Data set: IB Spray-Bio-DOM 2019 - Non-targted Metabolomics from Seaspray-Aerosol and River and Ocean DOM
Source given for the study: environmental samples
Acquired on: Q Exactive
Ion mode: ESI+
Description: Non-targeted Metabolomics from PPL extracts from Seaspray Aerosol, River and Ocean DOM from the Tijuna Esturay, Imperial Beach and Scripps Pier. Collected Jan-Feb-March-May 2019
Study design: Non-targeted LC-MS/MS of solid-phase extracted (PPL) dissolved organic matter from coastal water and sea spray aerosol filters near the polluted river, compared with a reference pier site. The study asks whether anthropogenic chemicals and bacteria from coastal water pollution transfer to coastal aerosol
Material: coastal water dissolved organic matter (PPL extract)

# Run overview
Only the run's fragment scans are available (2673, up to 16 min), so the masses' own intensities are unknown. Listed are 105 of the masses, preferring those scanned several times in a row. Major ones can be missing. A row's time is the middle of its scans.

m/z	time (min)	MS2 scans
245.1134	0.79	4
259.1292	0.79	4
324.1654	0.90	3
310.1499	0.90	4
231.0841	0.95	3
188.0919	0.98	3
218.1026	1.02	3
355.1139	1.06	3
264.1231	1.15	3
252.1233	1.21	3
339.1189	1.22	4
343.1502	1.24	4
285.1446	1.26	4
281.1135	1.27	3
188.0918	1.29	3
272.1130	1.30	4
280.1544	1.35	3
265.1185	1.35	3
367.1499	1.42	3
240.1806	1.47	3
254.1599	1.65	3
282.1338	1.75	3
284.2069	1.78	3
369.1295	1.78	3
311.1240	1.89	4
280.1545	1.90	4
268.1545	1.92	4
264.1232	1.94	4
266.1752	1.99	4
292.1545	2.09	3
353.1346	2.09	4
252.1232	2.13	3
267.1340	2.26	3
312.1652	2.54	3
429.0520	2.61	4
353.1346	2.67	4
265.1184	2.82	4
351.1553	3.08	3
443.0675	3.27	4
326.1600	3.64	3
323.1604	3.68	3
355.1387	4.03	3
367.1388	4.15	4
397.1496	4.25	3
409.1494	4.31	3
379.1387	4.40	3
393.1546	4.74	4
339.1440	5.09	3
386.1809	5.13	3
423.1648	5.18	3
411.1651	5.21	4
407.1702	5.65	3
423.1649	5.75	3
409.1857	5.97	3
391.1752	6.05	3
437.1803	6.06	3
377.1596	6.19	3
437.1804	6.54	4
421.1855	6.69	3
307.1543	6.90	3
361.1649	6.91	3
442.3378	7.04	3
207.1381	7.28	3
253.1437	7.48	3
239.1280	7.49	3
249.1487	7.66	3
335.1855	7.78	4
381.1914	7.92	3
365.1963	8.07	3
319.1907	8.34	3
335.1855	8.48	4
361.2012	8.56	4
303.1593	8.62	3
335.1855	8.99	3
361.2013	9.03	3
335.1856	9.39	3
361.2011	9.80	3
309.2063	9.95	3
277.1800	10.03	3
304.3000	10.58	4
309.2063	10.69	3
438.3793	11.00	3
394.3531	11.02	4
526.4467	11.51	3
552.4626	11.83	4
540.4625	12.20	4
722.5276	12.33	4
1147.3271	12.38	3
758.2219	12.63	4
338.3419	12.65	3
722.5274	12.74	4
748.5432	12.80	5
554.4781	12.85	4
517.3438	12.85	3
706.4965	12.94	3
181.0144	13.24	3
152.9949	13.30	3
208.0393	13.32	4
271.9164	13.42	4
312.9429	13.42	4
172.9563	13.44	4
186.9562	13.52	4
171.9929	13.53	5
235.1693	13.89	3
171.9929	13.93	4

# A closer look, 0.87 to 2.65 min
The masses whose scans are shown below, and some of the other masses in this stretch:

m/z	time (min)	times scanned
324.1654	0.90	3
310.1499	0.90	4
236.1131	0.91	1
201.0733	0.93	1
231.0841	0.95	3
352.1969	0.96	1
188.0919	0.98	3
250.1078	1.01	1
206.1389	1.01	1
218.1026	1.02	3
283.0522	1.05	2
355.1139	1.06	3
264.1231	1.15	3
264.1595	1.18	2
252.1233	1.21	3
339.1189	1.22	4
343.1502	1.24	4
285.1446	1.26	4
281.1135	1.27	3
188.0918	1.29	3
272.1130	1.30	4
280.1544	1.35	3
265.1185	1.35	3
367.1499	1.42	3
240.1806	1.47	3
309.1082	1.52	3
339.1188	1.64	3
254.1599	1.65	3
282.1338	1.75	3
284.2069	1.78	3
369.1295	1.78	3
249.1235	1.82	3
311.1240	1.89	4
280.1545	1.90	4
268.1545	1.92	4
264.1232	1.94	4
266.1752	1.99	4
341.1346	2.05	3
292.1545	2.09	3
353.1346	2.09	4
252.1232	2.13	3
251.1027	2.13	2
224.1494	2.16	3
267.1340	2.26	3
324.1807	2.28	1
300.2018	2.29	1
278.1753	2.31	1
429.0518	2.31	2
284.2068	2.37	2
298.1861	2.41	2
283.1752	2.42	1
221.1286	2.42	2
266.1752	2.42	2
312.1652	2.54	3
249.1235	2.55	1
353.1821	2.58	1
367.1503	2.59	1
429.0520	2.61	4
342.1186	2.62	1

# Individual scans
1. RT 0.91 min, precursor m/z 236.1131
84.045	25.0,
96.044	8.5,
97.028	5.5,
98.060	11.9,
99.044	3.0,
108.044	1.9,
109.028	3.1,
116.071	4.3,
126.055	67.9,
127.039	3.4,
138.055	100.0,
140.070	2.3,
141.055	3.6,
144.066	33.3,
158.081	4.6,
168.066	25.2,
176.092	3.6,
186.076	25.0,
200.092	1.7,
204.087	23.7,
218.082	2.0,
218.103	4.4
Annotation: Likely Methyl 2-acetamido-2-deoxy-glucopyranoside, COC1OC(CO)C(O)C(O)C1NC(C)=O or a close isomer (C9H17NO6, [M+H]+). Likely class: Organooxygen compounds.

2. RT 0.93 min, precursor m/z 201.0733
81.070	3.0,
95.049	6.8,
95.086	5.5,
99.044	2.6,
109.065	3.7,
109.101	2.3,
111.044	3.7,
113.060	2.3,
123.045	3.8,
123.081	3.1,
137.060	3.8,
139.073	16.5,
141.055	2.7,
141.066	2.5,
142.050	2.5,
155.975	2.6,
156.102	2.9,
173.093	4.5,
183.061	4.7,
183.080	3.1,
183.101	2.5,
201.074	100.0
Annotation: Likely formula C7H14O5 ([M+Na]+, ion C7H14NaO5+).

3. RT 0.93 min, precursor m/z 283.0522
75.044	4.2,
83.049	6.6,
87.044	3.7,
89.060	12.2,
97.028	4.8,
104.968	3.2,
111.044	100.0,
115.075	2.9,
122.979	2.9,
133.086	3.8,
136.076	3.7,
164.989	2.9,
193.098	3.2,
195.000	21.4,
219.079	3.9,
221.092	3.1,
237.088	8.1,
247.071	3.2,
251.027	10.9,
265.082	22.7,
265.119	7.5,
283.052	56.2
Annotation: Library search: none. Candidate ion formulas, none certain: C17H12ClO2+, score 0.53. Losses from the precursor: CH4O to 251.027. Fragments with one fitting formula: 89.060 C4H9O2+, 83.049 C5H7O+.

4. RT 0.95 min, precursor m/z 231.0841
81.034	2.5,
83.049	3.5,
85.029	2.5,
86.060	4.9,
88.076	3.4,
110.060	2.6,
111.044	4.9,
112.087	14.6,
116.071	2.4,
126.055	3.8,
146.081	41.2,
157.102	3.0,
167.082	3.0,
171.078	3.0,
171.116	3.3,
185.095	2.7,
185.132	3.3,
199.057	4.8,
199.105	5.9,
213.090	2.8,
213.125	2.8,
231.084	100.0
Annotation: Ion formula probably C8H16NaO6+. A better scan would help confirm this.

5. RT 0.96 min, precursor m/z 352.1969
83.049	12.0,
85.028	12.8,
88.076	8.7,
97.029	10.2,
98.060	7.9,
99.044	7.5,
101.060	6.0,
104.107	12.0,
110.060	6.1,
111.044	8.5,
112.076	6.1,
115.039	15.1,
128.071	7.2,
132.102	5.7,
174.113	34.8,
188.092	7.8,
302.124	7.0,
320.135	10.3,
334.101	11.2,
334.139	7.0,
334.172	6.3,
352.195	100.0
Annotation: Likely formula C15H29NO8 ([M+H]+, ion C15H30NO8+). Likely class: Organooxygen compounds. A better scan would help confirm this.

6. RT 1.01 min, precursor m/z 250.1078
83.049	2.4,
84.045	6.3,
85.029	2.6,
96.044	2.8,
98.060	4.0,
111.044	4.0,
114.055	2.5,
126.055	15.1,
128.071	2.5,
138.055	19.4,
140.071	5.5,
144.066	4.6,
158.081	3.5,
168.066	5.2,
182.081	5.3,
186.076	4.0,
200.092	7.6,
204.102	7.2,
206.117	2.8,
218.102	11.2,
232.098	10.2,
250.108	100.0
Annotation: Likely formula C13H15NO4 ([M+H]+, ion C13H16NO4+).

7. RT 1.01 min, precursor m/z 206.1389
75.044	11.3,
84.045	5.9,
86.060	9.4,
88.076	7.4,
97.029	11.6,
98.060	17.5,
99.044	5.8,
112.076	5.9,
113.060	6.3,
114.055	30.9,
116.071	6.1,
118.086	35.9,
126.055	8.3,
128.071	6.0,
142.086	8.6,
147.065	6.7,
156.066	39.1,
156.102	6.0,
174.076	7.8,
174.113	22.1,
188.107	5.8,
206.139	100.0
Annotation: Ion formula C9H20NO4+; adduct and structure open.

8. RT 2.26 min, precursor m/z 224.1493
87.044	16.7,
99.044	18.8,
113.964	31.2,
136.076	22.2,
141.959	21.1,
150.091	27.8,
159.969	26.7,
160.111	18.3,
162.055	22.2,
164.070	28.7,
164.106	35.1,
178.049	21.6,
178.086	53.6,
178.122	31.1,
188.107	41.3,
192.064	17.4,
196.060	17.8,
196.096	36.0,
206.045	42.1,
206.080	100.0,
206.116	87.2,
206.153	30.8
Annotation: Ion formula probably C9H22NO5+. Another ion of the same compound would help confirm this.

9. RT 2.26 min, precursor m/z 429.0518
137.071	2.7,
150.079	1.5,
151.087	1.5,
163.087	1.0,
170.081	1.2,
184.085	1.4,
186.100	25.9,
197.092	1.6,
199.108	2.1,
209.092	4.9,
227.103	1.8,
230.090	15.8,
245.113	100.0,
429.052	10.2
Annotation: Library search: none. Candidate ion formulas, none certain: C17H18ClN2O7S+, score 0.49.

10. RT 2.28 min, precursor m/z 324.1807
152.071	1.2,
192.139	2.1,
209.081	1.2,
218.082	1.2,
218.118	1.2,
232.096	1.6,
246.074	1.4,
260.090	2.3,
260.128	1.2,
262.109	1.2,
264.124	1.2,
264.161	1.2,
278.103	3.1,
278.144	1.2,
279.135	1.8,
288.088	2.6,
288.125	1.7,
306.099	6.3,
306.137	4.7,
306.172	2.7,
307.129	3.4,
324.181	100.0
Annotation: Ion formula probably C17H26NO5+. Another ion of the same compound would help confirm this.

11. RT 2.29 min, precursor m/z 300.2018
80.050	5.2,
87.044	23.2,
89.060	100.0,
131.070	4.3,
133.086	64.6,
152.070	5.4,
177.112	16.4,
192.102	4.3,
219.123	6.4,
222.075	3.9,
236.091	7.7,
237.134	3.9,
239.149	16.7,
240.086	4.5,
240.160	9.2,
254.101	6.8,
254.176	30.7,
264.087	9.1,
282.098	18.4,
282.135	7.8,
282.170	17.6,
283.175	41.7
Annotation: [M+NH4]+ of C12H26O7, probably Hexaethylene glycol, OCCOCCOCCOCCOCCOCCO. Likely class: Organooxygen compounds.
Chance of each structure for C12H26O7 [M+NH4]+: Hexaethylene glycol, OCCOCCOCCOCCOCCOCCO: 0.73 | something else: 0.27

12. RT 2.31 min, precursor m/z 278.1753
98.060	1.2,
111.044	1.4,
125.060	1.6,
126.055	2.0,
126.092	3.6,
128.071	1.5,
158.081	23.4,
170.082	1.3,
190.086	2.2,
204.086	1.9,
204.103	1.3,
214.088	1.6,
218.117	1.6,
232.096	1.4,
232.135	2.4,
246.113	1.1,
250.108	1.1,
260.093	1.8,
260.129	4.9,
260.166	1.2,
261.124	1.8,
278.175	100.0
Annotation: Ion formula probably C16H24NO3+.

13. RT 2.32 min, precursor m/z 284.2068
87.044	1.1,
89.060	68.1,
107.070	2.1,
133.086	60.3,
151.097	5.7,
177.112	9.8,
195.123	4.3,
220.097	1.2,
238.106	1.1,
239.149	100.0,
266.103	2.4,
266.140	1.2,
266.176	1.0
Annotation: Tentatively 3,6,9,12,15-Pentaoxaheptadecan-1-ol, CCOCCOCCOCCOCCOCCO (C12H26O6, [M+NH4]+).
Chance of each structure for C12H26O6 [M+NH4]+: 3,6,9,12,15-Pentaoxaheptadecan-1-ol, CCOCCOCCOCCOCCOCCO: 0.55 | something else: 0.45

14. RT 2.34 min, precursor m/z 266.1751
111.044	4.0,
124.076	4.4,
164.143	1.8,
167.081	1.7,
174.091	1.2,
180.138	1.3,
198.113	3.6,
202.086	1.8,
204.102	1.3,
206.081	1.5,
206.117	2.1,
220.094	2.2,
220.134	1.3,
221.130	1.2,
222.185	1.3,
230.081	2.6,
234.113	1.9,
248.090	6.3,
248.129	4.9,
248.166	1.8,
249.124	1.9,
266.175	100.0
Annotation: Ion formula probably C15H24NO3+.

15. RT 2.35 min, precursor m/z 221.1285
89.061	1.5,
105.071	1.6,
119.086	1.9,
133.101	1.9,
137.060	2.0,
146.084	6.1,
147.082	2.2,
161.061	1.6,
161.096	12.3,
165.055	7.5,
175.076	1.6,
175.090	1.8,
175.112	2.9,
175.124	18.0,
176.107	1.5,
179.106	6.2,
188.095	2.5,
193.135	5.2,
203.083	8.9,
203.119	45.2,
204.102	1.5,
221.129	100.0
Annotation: Likely formula C12H16N2O2 ([M+H]+, ion C12H17N2O2+).

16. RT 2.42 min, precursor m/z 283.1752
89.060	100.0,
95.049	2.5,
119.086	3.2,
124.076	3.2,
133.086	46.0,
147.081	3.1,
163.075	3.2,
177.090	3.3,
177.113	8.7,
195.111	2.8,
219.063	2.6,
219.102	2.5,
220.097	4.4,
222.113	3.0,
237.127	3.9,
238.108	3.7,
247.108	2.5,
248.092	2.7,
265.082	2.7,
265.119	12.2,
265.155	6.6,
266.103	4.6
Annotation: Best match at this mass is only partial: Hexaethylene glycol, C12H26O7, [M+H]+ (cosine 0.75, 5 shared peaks). Candidate ion formulas, none certain: C12H27O7+, score 0.32. Fragments with one fitting formula: 133.086 C6H13O3+, 89.060 C4H9O2+.

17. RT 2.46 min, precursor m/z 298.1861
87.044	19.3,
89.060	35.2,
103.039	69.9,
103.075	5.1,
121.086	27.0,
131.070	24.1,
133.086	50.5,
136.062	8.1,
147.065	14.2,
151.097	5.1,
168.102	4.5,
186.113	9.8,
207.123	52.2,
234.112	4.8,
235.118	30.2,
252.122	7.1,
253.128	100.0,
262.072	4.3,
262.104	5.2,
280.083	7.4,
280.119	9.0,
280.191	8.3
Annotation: Likely formula C12H24O7 ([M+NH4]+, ion C12H28NO7+).
Chance of each structure for C12H24O7 [M+NH4]+: CCOC(=O)COCCOCCOCCOCCO: 0.26 | something else: 0.74

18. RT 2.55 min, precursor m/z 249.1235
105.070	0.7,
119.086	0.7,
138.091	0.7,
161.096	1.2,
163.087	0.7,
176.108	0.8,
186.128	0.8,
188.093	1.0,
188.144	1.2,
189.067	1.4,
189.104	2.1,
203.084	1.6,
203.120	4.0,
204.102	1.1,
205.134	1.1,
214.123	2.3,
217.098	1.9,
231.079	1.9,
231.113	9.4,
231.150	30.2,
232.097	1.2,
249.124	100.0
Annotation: Ion formula C13H17N2O3+; adduct and structure open.

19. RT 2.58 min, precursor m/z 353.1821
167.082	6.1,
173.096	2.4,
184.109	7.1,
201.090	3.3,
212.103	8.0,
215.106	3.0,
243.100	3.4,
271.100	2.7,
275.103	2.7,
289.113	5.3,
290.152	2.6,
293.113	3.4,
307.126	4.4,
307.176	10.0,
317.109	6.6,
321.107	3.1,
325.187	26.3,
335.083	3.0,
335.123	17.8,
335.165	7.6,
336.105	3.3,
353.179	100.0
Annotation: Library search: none. No confident formula. Losses from the precursor: CO to 325.187, CH2O2 to 307.176. Fragments with one fitting formula: 173.096 C12H13O+, 167.082 C8H11N2O2+.

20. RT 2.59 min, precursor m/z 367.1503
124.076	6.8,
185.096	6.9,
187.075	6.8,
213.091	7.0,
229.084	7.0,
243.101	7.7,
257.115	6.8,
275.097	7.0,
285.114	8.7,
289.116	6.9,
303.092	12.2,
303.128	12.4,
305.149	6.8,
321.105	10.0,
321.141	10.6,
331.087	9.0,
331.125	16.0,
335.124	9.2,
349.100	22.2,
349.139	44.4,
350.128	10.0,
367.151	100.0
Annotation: Ion formula probably C17H23N2O7+. Another ion of the same compound would help confirm this.

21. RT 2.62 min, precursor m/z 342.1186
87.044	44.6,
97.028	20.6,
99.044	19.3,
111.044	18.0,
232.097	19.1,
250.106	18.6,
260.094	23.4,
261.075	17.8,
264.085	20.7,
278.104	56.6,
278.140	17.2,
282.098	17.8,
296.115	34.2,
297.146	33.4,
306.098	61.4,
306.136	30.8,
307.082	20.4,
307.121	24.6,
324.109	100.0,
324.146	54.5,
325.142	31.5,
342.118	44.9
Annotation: Likely formula C15H19NO8 ([M+H]+, ion C15H20NO8+).

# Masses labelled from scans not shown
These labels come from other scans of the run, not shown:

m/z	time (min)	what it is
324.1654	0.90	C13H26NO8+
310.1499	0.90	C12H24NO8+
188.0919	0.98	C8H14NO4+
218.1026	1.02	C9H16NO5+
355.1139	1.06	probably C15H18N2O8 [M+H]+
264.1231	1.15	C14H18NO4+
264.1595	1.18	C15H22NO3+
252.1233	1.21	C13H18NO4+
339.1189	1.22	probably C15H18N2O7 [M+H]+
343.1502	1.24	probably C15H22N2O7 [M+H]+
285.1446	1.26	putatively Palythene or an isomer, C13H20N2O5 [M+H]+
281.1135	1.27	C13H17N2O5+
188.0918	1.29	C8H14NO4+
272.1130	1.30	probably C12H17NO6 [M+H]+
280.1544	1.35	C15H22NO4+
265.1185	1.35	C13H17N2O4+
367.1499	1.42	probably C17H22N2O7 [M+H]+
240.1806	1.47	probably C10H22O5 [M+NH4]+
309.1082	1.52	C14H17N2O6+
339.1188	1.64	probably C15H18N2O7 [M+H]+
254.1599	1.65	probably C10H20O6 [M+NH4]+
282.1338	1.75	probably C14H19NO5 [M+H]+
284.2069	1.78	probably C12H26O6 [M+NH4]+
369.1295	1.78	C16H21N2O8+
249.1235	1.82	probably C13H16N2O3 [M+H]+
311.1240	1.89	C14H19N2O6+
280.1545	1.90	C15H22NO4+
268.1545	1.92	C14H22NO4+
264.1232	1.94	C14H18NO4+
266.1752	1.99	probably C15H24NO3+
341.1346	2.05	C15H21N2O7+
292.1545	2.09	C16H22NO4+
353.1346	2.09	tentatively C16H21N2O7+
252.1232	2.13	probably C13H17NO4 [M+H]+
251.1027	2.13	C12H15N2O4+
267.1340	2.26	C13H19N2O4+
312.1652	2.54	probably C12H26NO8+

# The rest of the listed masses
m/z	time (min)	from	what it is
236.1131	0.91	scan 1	likely Methyl 2-acetamido-2-deoxy-glucopyranoside or an isomer, C9H17NO6 [M+H]+
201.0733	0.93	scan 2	probably C7H14O5 [M+Na]+
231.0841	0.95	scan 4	tentatively C8H16NaO6+
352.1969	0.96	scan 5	probably C15H29NO8 [M+H]+
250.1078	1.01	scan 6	probably C13H15NO4 [M+H]+
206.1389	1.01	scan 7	C9H20NO4+
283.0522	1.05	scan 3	unknown
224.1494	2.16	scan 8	tentatively C9H22NO5+
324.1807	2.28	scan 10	tentatively C17H26NO5+
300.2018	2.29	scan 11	likely Hexaethylene glycol, C12H26O7 [M+NH4]+, usually a lab contaminant
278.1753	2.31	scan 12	tentatively C16H24NO3+
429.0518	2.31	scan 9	unknown
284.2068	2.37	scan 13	tentatively 3,6,9,12,15-Pentaoxaheptadecan-1-ol, C12H26O6 [M+NH4]+, usually a lab contaminant
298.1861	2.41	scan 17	probably C12H24O7 [M+NH4]+
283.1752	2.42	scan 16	unknown
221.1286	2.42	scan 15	probably C12H16N2O2 [M+H]+
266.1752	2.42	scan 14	tentatively C15H24NO3+
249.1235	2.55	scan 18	probably C13H17N2O3+
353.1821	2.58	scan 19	unknown
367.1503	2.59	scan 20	tentatively C17H23N2O7+
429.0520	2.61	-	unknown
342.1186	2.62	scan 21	probably C15H19NO8 [M+H]+